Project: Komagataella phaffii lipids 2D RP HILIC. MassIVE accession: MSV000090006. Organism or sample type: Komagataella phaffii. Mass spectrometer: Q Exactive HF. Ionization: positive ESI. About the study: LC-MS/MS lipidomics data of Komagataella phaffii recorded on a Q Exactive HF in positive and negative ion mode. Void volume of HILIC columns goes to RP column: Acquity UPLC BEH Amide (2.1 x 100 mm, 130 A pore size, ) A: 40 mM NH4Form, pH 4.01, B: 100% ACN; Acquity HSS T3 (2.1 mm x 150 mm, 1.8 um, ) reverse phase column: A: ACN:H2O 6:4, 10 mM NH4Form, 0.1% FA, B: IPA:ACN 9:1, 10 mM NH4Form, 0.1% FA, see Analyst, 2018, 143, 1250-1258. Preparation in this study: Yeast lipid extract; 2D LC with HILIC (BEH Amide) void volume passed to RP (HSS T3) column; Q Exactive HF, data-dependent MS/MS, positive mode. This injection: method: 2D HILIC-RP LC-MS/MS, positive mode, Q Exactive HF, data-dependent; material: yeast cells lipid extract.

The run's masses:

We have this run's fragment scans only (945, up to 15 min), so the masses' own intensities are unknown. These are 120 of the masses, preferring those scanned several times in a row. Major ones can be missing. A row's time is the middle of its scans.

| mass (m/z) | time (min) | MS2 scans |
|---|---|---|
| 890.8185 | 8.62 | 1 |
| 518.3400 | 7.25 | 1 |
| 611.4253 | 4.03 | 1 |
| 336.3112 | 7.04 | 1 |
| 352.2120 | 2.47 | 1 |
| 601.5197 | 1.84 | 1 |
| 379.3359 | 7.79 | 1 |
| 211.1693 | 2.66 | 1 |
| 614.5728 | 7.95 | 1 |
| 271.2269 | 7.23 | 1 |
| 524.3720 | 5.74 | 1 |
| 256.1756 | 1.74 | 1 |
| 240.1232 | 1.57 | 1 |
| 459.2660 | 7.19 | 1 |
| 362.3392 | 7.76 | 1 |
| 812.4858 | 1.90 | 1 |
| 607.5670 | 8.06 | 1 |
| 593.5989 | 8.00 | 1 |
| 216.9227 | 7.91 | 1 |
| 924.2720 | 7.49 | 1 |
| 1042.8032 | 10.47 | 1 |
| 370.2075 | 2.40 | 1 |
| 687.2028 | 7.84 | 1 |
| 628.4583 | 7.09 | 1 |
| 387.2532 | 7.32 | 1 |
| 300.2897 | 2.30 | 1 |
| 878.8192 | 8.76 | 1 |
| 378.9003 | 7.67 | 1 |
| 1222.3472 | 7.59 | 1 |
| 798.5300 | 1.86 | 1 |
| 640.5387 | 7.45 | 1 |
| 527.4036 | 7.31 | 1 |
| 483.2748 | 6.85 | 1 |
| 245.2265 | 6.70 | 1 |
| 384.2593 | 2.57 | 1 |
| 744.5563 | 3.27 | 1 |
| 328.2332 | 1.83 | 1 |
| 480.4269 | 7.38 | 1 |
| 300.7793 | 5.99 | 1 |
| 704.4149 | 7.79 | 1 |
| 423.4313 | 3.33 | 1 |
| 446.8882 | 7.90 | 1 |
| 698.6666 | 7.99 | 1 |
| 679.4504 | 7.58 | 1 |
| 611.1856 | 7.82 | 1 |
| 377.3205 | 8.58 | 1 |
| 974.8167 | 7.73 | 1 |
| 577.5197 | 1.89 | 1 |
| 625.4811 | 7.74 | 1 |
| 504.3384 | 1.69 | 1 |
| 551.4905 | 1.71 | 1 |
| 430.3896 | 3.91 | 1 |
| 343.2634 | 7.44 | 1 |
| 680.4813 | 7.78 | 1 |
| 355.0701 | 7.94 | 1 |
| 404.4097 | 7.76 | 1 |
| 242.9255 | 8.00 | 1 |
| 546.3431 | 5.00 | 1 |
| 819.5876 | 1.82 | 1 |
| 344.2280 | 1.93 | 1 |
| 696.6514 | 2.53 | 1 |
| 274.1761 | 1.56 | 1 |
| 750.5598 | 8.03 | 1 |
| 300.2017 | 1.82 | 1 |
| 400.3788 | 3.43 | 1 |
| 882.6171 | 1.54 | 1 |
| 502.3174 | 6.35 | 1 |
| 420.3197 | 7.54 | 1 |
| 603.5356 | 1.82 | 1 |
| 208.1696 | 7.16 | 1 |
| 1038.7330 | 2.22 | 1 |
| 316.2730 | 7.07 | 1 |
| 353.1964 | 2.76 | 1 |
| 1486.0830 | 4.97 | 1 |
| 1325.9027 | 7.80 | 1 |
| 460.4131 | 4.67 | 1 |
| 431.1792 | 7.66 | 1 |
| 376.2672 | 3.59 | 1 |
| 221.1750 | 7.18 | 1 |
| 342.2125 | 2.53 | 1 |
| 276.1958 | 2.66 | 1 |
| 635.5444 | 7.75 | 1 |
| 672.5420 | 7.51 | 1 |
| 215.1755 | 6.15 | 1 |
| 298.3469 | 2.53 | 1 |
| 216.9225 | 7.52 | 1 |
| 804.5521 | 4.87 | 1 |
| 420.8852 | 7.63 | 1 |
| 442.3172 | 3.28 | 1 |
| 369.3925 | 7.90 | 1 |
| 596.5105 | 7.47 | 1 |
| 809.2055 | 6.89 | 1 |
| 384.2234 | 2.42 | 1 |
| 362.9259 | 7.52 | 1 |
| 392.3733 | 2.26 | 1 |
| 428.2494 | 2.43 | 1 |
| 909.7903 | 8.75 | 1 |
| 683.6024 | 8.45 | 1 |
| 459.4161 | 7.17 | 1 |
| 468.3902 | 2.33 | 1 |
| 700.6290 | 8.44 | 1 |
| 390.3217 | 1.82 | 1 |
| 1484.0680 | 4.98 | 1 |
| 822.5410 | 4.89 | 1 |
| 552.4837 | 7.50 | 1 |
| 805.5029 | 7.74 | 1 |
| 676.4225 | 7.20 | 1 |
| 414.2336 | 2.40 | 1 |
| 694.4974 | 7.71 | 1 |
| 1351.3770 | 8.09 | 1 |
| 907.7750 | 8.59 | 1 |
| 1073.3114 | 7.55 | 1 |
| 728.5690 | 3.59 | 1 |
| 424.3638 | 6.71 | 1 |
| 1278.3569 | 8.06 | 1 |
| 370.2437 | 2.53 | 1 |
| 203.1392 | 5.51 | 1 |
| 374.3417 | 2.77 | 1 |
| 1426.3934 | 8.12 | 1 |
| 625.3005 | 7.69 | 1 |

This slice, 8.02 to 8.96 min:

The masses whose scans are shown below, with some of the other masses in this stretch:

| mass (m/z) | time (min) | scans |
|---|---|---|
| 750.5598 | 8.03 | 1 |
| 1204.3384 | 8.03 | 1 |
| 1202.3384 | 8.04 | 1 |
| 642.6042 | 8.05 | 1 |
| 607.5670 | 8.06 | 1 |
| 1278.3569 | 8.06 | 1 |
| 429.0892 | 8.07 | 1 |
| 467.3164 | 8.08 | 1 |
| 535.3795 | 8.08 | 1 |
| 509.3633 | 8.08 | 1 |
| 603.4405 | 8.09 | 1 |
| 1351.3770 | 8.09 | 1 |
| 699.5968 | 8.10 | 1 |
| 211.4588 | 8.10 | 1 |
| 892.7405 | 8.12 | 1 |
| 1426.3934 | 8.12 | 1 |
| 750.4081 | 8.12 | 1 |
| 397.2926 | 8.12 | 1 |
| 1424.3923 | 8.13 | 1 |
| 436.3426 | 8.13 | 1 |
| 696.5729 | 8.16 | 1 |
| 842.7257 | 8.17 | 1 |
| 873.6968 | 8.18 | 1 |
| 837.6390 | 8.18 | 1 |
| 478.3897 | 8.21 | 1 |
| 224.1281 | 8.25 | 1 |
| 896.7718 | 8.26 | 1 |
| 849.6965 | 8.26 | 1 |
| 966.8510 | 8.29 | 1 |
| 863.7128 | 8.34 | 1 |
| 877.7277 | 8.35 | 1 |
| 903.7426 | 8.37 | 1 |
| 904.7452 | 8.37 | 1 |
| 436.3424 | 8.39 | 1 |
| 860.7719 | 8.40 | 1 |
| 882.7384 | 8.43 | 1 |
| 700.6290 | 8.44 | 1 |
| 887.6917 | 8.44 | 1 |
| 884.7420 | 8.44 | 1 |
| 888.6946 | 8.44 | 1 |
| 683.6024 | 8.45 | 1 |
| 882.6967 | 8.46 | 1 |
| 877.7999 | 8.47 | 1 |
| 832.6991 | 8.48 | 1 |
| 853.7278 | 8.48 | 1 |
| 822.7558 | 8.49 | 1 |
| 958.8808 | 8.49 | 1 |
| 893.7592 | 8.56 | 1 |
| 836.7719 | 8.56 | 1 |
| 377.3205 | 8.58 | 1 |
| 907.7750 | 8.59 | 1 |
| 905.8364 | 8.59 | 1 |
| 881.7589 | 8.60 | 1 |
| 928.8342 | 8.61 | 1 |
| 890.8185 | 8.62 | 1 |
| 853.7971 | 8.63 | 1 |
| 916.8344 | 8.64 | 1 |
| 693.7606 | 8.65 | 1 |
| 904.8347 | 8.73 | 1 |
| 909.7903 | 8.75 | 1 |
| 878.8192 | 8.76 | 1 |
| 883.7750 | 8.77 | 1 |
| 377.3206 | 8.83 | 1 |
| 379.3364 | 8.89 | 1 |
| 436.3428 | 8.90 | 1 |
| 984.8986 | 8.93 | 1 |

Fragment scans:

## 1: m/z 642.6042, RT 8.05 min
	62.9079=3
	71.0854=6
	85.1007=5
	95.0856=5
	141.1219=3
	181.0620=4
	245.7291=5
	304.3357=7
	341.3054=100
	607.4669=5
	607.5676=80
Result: diacylglycerol; DG 18:0_18:0; C39H76O5; [M+NH4]+.
Fragment ions: 71.0854 C5H11+ | 85.1007 C6H13+ | 95.0856 C7H11+ | 341.3054 C21H41O3+ | 607.5676 C39H75O4+ (loss of H2O + NH3)

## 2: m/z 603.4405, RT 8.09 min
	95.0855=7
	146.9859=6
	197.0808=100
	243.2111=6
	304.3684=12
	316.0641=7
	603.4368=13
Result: Low-mass fragments fit 95.0855 C7H11+. Tentative formulas, best first: C32H63N2O6S+, score 0.12. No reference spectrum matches.

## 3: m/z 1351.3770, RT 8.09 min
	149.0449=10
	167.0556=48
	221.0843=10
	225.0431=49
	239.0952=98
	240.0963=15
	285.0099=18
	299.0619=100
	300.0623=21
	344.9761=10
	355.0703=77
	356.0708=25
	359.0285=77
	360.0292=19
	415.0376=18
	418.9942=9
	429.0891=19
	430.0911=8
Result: Likely siloxane background ion.

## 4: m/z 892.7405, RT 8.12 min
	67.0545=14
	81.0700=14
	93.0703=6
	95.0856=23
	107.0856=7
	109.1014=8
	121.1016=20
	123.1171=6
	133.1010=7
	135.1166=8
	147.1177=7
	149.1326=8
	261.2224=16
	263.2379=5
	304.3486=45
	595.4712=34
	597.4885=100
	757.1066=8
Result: [M+NH4]+ of TG 54:8, C57H94O6 (rule-based lipid annotation).
Fragment ions: 67.0545 C5H7+ | 81.0700 C6H9+ | 93.0703 C7H9+ | 95.0856 C7H11+ | 107.0856 C8H11+ | 109.1014 C8H13+ | 121.1016 C9H13+ | 123.1171 C9H15+ | 133.1010 C10H13+ | 135.1166 C10H15+ | 147.1177 C11H15+ | 149.1326 C11H17+ | 261.2224 C18H29O+ | 263.2379 C18H31O+ | 595.4712 C39H63O4+ | 597.4885 C39H65O4+

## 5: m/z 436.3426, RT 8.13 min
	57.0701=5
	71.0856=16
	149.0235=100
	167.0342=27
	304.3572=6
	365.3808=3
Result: C26H46NO4+; most likely C26H42O4 as [M+NH4]+. No structure assigned. Likely class: Benzene and substituted derivatives.
Chance of each structure for C26H42O4 [M+NH4]+: 0.11 Dinonyl phthalate, CCCCCCCCCOC(=O)c1ccccc1C(=O)OCCCCCCCCC | 0.05 Octyl decyl phthalate, CCCCCCCCCCOC(=O)c1ccccc1C(=O)OCCCCCCCC | 0.04 1-O-heptyl 2-O-undecyl benzene-1,2-dicarboxylate, CCCCCCCCCCCOC(=O)c1ccccc1C(=O)OCCCCCCC | 0.03 bis(2-ethylheptyl) benzene-1,2-dicarboxylate, CCCCCC(CC)COC(=O)c1ccccc1C(=O)OCC(CC)CCCCC | 0.77 other
Fragment ions: 57.0701 C4H9+ | 71.0856 C5H11+ | 149.0235 C8H5O3+ | 167.0342 C8H7O4+

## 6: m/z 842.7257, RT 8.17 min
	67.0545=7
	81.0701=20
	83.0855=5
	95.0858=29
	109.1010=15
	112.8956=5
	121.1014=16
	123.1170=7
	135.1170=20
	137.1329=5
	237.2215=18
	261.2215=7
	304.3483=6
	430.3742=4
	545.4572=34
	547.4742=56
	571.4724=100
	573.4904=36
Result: triacylglycerol; TG 50:5; C53H92O6; [M+NH4]+.
Fragment ions: 67.0545 C5H7+ | 81.0701 C6H9+ | 83.0855 C6H11+ | 95.0858 C7H11+ | 109.1010 C8H13+ | 121.1014 C9H13+ | 123.1170 C9H15+ | 135.1170 C10H15+ | 137.1329 C10H17+ | 237.2215 C16H29O+ | 261.2215 C18H29O+ | 545.4572 C35H61O4+ | 547.4742 C35H63O4+ | 571.4724 C37H63O4+ | 573.4904 C37H65O4+

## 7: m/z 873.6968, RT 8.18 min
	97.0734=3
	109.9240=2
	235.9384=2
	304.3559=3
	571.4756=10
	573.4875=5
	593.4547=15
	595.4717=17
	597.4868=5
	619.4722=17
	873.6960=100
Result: C55H94NaO6+; most likely C55H94O6 as [M+Na]+. No structure assigned. Likely class: Glycerolipids.

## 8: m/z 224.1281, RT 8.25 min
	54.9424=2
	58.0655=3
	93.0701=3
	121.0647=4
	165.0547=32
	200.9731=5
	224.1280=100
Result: Best ion formula, uncertain: C12H18NO3+.
Fragment ions: 58.0655 C3H8N+ | 93.0701 C7H9+ | 121.0647 C8H9O+ | 165.0547 C9H9O3+ (loss of C3H9N) | 224.1280 precursor

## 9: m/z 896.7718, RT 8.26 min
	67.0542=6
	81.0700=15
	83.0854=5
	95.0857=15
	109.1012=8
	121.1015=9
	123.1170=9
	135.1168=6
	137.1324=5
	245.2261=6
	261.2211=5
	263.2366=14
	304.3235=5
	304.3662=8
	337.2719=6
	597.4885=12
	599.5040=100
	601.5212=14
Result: Level 3: TG 54:6 | C57H98O6 | [M+NH4]+.
Fragment ions: 67.0542 C5H7+ | 81.0700 C6H9+ | 83.0854 C6H11+ | 95.0857 C7H11+ | 109.1012 C8H13+ | 121.1015 C9H13+ | 123.1170 C9H15+ | 135.1168 C10H15+ | 137.1324 C10H17+ | 245.2261 C18H29+ | 261.2211 C18H29O+ | 263.2366 C18H31O+ | 597.4885 C39H65O4+ | 599.5040 C39H67O4+ | 601.5212 C39H69O4+

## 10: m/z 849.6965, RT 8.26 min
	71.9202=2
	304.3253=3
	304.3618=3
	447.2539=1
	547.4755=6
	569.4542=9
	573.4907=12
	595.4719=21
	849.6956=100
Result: Best ion formula, uncertain: C53H94NaO6+.
Fragment ions: 569.4542 C35H62NaO4+ | 573.4907 C37H65O4+ | 849.6956 precursor

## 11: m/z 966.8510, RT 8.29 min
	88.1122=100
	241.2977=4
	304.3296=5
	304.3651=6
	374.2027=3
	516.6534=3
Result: Best ion formula, uncertain: C62H112NO6+.

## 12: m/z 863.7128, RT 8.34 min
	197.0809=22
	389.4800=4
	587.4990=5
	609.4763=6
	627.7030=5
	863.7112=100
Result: C54H96NaO6+; most likely C54H96O6 as [M+Na]+. No structure assigned. Likely class: Glycerolipids.
Fragment ions: 197.0809 C10H13O4+ | 587.4990 C36H68NaO4+ | 863.7112 precursor

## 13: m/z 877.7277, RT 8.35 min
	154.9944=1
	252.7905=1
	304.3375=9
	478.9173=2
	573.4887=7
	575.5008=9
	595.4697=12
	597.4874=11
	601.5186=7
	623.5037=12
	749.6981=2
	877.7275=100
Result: C55H98NaO6+; most likely C55H98O6 as [M+Na]+. No structure assigned. Likely class: Glycerolipids.
Fragment ions: 154.9944 C4H4NaO5+ | 573.4887 C37H65O4+ | 575.5008 C35H68NaO4+ | 595.4697 C37H64NaO4+ | 877.7275 precursor

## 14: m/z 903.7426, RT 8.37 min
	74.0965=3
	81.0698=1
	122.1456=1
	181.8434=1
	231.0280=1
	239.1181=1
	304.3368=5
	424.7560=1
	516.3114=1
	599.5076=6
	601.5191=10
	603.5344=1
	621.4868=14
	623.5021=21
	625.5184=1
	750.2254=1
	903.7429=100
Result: C57H100NaO6+; most likely C57H100O6 as [M+Na]+. No structure assigned. Likely class: Glycerolipids.
Fragment ions: 81.0698 C6H9+ | 903.7429 precursor

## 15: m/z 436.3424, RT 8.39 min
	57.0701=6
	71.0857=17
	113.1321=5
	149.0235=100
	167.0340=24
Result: C26H46NO4+; most likely C26H42O4 as [M+NH4]+. No structure assigned. Likely class: Benzene and substituted derivatives.
Chance of each structure for C26H42O4 [M+NH4]+: 0.11 Dinonyl phthalate, CCCCCCCCCOC(=O)c1ccccc1C(=O)OCCCCCCCCC | 0.05 Octyl decyl phthalate, CCCCCCCCCCOC(=O)c1ccccc1C(=O)OCCCCCCCC | 0.04 1-O-heptyl 2-O-undecyl benzene-1,2-dicarboxylate, CCCCCCCCCCCOC(=O)c1ccccc1C(=O)OCCCCCCC | 0.03 bis(2-ethylheptyl) benzene-1,2-dicarboxylate, CCCCCC(CC)COC(=O)c1ccccc1C(=O)OCC(CC)CCCCC | 0.77 other
Fragment ions: 57.0701 C4H9+ | 71.0857 C5H11+ | 113.1321 C8H17+ | 149.0235 C8H5O3+ | 167.0340 C8H7O4+

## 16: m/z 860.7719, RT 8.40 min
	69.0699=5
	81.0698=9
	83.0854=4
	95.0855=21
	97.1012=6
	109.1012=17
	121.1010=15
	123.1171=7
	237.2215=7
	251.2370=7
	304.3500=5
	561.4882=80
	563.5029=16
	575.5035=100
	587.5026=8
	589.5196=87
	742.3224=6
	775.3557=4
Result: Level 3: TG 51:3 | C54H98O6 | [M+NH4]+.
Fragment ions: 69.0699 C5H9+ | 81.0698 C6H9+ | 83.0854 C6H11+ | 95.0855 C7H11+ | 97.1012 C7H13+ | 109.1012 C8H13+ | 121.1010 C9H13+ | 123.1171 C9H15+ | 237.2215 C16H29O+ | 251.2370 C17H31O+ | 561.4882 C36H65O4+ | 563.5029 C36H67O4+ | 575.5035 C37H67O4+ | 587.5026 C38H67O4+ | 589.5196 C38H69O4+

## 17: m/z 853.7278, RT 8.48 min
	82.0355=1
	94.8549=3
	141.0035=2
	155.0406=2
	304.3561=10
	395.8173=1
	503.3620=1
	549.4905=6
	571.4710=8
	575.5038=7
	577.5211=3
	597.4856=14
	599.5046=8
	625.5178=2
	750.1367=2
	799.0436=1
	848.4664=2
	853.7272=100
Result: C53H98NaO6+; most likely C53H98O6 as [M+Na]+. No structure assigned. Likely class: Glycerolipids.
Fragment ions: 549.4905 C35H65O4+ | 577.5211 C37H69O4+ | 597.4856 C37H66NaO4+ | 599.5046 C39H67O4+ | 625.5178 C39H70NaO4+ | 853.7272 precursor

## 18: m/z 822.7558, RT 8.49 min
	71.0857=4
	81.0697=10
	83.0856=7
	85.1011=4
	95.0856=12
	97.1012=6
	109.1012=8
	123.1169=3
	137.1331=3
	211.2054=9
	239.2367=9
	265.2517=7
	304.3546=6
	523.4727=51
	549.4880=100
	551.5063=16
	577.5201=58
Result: Lipid: TG 48:1 (C51H96O6, [M+NH4]+).
Fragment ions: 81.0697 C6H9+ | 83.0856 C6H11+ | 95.0856 C7H11+ | 97.1012 C7H13+ | 109.1012 C8H13+ | 211.2054 C14H27O+ | 239.2367 C16H31O+ | 265.2517 C18H33O+ | 523.4727 C33H63O4+ | 549.4880 C35H65O4+ | 577.5201 C37H69O4+

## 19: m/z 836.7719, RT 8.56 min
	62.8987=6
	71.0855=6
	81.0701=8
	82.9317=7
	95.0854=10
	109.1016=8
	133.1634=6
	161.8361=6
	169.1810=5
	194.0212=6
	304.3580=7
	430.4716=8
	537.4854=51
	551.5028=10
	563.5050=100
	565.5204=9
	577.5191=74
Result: Lipid: TG 49:1 (C52H98O6, [M+NH4]+).
Fragment ions: 71.0855 C5H11+ | 81.0701 C6H9+ | 95.0854 C7H11+ | 109.1016 C8H13+ | 551.5028 C35H67O4+ | 563.5050 C36H67O4+ | 565.5204 C36H69O4+ | 577.5191 C37H69O4+

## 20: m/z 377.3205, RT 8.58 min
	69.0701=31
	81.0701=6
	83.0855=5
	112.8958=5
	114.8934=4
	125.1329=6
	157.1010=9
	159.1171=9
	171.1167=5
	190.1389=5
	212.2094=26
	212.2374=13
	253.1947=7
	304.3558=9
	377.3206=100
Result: Best ion formula, uncertain: C28H41+. The call may need more than this one scan.
Chance of each structure: 0.09 Cc1c2c(cc3c1CCC1(C)C3CCC1C(C)C=CC(C)C(C)C)CCC=C2 as [M+H]+ | 0.03 Cc1c2c(cc3c1CCC1(C)C3CCC1C(C)C=CC(C)C(C)C)CC(O)CC2 as [M+H-H2O]+ | 0.03 Cc1c2c(cc3c1CCC1(C)C(C(C)CCC(C)C(C)C)CC(O)C31O)CCCC2 as [M+H-2H2O]+ | 0.85 other
Fragment ions: 69.0701 C5H9+ | 81.0701 C6H9+ | 83.0855 C6H11+ | 125.1329 C9H17+ | 157.1010 C12H13+ | 159.1171 C12H15+ | 171.1167 C13H15+ | 253.1947 C19H25+ | 377.3206 precursor

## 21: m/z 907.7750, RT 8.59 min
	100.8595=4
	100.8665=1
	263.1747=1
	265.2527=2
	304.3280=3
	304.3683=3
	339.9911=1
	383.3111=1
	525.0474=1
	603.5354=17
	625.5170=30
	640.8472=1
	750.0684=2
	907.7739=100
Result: C57H104NaO6+; most likely C57H104O6 as [M+Na]+. No structure assigned. Likely class: Glycerolipids.
Fragment ions: 265.2527 C18H33O+ | 907.7739 precursor

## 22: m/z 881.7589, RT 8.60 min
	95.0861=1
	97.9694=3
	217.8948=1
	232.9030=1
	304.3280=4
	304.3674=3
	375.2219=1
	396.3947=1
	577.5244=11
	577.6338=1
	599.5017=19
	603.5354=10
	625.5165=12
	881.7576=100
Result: C55H102NaO6+; most likely C55H102O6 as [M+Na]+. No structure assigned. Likely class: Glycerolipids.
Fragment ions: 95.0861 C7H11+ | 625.5165 C39H70NaO4+ | 881.7576 precursor

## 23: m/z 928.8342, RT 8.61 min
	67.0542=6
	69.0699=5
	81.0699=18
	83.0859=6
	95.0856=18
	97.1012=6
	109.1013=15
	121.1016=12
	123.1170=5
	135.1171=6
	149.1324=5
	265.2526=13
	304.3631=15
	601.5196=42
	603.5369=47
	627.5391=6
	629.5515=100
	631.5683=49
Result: Level 3: TG 56:4 | C59H106O6 | [M+NH4]+.
Fragment ions: 67.0542 C5H7+ | 69.0699 C5H9+ | 81.0699 C6H9+ | 83.0859 C6H11+ | 95.0856 C7H11+ | 97.1012 C7H13+ | 109.1013 C8H13+ | 121.1016 C9H13+ | 123.1170 C9H15+ | 135.1171 C10H15+ | 149.1324 C11H17+ | 265.2526 C18H33O+ | 601.5196 C39H69O4+ | 603.5369 C39H71O4+ | 629.5515 C41H73O4+ | 631.5683 C41H75O4+

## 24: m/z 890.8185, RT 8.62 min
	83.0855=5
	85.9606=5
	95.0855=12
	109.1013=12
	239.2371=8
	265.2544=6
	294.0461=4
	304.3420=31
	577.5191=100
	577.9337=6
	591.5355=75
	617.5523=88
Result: Level 3: TG 53:2 | C56H104O6 | [M+NH4]+.
Fragment ions: 83.0855 C6H11+ | 95.0855 C7H11+ | 109.1013 C8H13+ | 239.2371 C16H31O+ | 577.5191 C37H69O4+ | 591.5355 C38H71O4+ | 617.5523 C40H73O4+

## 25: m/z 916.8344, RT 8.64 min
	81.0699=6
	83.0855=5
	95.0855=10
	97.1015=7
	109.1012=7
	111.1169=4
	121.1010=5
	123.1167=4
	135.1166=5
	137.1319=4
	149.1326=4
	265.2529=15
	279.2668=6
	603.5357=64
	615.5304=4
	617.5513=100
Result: Lipid: TG 55:3 (C58H106O6, [M+NH4]+).
Fragment ions: 81.0699 C6H9+ | 83.0855 C6H11+ | 95.0855 C7H11+ | 97.1015 C7H13+ | 109.1012 C8H13+ | 121.1010 C9H13+ | 123.1167 C9H15+ | 135.1166 C10H15+ | 265.2529 C18H33O+ | 603.5357 C39H71O4+ | 617.5513 C40H73O4+

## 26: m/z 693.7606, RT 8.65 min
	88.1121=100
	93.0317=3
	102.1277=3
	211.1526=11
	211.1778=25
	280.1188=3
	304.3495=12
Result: Low-mass fragments fit 88.1121 C5H14N+. Tentative formulas, best first: C46H97N2O+, score 0.08. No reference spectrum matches.

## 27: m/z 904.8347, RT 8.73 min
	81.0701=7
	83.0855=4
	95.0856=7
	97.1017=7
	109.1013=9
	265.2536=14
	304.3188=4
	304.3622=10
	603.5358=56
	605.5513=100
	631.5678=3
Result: [M+NH4]+ of TG 54:2, C57H106O6 (rule-based lipid annotation).
Fragment ions: 81.0701 C6H9+ | 95.0856 C7H11+ | 97.1017 C7H13+ | 109.1013 C8H13+ | 265.2536 C18H33O+ | 603.5358 C39H71O4+ | 605.5513 C39H73O4+

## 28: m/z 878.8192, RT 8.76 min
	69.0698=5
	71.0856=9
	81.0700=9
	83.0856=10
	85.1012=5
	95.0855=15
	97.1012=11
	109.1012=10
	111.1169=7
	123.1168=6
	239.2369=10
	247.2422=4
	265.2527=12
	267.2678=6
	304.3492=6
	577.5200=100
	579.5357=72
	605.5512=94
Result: Level 3: TG 52:1 | C55H104O6 | [M+NH4]+.
Fragment ions: 69.0698 C5H9+ | 71.0856 C5H11+ | 81.0700 C6H9+ | 83.0856 C6H11+ | 85.1012 C6H13+ | 95.0855 C7H11+ | 97.1012 C7H13+ | 109.1012 C8H13+ | 111.1169 C8H15+ | 123.1168 C9H15+ | 239.2369 C16H31O+ | 247.2422 C18H31+ | 265.2527 C18H33O+ | 267.2678 C18H35O+ | 577.5200 C37H69O4+ | 579.5357 C37H71O4+ | 605.5512 C39H73O4+

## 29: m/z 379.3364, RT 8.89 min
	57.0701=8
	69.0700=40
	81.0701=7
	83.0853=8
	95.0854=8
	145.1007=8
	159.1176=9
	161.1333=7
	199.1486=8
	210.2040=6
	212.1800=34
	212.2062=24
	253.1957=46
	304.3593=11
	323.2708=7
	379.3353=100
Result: Best ion formula, uncertain: C28H43+.
Fragment ions: 57.0701 C4H9+ | 69.0700 C5H9+ | 81.0701 C6H9+ | 83.0853 C6H11+ | 95.0854 C7H11+ | 145.1007 C11H13+ | 159.1176 C12H15+ | 161.1333 C12H17+ | 199.1486 C15H19+ | 253.1957 C19H25+ | 379.3353 precursor

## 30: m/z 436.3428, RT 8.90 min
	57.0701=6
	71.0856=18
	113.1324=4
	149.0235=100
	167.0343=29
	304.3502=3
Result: C26H46NO4+; most likely C26H42O4 as [M+NH4]+. No structure assigned. Likely class: Benzene and substituted derivatives.
Chance of each structure for C26H42O4 [M+NH4]+: 0.11 Dinonyl phthalate, CCCCCCCCCOC(=O)c1ccccc1C(=O)OCCCCCCCCC | 0.05 Octyl decyl phthalate, CCCCCCCCCCOC(=O)c1ccccc1C(=O)OCCCCCCCC | 0.04 1-O-heptyl 2-O-undecyl benzene-1,2-dicarboxylate, CCCCCCCCCCCOC(=O)c1ccccc1C(=O)OCCCCCCC | 0.03 bis(2-ethylheptyl) benzene-1,2-dicarboxylate, CCCCCC(CC)COC(=O)c1ccccc1C(=O)OCC(CC)CCCCC | 0.77 other
Fragment ions: 57.0701 C4H9+ | 71.0856 C5H11+ | 113.1324 C8H17+ | 149.0235 C8H5O3+ | 167.0343 C8H7O4+

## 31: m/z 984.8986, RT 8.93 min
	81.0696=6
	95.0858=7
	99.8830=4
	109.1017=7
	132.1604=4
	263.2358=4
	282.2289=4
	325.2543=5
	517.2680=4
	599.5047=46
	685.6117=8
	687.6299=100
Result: Lipid: TG 60:4 (C63H114O6, [M+NH4]+).
Fragment ions: 81.0696 C6H9+ | 95.0858 C7H11+ | 109.1017 C8H13+ | 325.2543 C23H33O+ | 599.5047 C39H67O4+ | 685.6117 C45H81O4+ | 687.6299 C45H83O4+

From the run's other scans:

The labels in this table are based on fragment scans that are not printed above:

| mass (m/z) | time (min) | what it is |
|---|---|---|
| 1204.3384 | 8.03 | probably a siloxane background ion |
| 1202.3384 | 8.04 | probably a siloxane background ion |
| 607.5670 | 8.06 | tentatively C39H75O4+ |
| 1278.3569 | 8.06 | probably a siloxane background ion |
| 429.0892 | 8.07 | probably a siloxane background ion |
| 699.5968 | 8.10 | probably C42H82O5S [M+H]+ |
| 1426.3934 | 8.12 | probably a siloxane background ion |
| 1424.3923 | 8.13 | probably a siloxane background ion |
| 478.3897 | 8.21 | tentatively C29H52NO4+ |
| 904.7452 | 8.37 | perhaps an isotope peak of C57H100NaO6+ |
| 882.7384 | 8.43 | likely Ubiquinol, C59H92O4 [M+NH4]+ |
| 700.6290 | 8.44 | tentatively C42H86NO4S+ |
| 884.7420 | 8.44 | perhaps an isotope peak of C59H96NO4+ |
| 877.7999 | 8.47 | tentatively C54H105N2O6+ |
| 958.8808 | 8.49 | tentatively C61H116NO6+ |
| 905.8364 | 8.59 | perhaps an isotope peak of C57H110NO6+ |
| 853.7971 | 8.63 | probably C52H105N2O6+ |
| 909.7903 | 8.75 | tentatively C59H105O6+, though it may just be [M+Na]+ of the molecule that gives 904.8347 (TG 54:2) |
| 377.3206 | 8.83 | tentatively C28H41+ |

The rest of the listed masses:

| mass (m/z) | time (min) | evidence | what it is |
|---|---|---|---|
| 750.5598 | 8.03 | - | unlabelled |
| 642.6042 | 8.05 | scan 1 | DG 18:0_18:0, C39H76O5 [M+NH4]+ |
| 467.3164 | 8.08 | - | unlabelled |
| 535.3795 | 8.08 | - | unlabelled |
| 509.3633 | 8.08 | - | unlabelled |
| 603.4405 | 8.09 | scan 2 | unlabelled |
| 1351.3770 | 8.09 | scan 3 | probably a siloxane background ion |
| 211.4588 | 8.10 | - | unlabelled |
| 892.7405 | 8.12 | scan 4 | TG 54:8, C57H94O6 [M+NH4]+ |
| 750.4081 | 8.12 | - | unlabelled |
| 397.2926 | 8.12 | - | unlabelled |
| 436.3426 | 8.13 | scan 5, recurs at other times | probably C26H42O4 [M+NH4]+ (perhaps background, or a peak's tail) |
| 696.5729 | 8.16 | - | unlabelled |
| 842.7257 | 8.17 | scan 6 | TG 50:5, C53H92O6 [M+NH4]+ |
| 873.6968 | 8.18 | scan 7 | probably C55H94O6 [M+Na]+ |
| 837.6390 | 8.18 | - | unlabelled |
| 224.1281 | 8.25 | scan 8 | tentatively C12H18NO3+ |
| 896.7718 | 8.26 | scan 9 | TG 54:6, C57H98O6 [M+NH4]+ |
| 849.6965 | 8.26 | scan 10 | tentatively C53H94NaO6+ |
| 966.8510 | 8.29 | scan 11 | tentatively C62H112NO6+ |
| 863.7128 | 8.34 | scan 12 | probably C54H96O6 [M+Na]+ |
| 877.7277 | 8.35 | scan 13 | probably C55H98O6 [M+Na]+ |
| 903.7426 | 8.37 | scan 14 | probably C57H100O6 [M+Na]+ |
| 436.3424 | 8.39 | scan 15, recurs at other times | probably C26H42O4 [M+NH4]+ (perhaps background, or a peak's tail) |
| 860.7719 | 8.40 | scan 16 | TG 51:3, C54H98O6 [M+NH4]+ |
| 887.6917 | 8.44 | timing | probably [M+Na]+ of the molecule that gives 882.7384 (likely Ubiquinol) |
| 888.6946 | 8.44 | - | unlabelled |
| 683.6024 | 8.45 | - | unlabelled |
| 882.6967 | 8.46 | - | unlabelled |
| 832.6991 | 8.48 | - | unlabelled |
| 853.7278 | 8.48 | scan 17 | probably C53H98O6 [M+Na]+ |
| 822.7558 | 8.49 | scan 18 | TG 48:1, C51H96O6 [M+NH4]+ |
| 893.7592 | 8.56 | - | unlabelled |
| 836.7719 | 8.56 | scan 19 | TG 49:1, C52H98O6 [M+NH4]+ |
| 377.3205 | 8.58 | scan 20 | tentatively C28H41+ |
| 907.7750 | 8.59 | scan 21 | probably C57H104O6 [M+Na]+ |
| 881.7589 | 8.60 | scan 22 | probably C55H102O6 [M+Na]+ |
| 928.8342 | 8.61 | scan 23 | TG 56:4, C59H106O6 [M+NH4]+ |
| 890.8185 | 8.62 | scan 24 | TG 53:2, C56H104O6 [M+NH4]+ |
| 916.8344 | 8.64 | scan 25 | TG 55:3, C58H106O6 [M+NH4]+ |
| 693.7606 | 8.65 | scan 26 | unlabelled |
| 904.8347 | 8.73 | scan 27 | TG 54:2, C57H106O6 [M+NH4]+ |
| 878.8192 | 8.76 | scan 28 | TG 52:1, C55H104O6 [M+NH4]+ |
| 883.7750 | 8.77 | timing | probably [M+Na]+ of the molecule that gives 878.8192 (TG 52:1) |
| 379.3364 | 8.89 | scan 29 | tentatively C28H43+ |
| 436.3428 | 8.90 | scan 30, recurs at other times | probably C26H42O4 [M+NH4]+ (perhaps background, or a peak's tail) |
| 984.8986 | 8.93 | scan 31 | TG 60:4, C63H114O6 [M+NH4]+ |

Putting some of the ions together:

- At 8.43 min, 2 masses probably come from one molecule, likely Ubiquinol (C59H92O4): 882.7384 [M+NH4]+ and 887.6917 [M+Na]+.
- At 8.76 min, 2 masses probably come from one molecule, TG 52:1 (C55H104O6): 878.8192 [M+NH4]+ and 883.7750 [M+Na]+.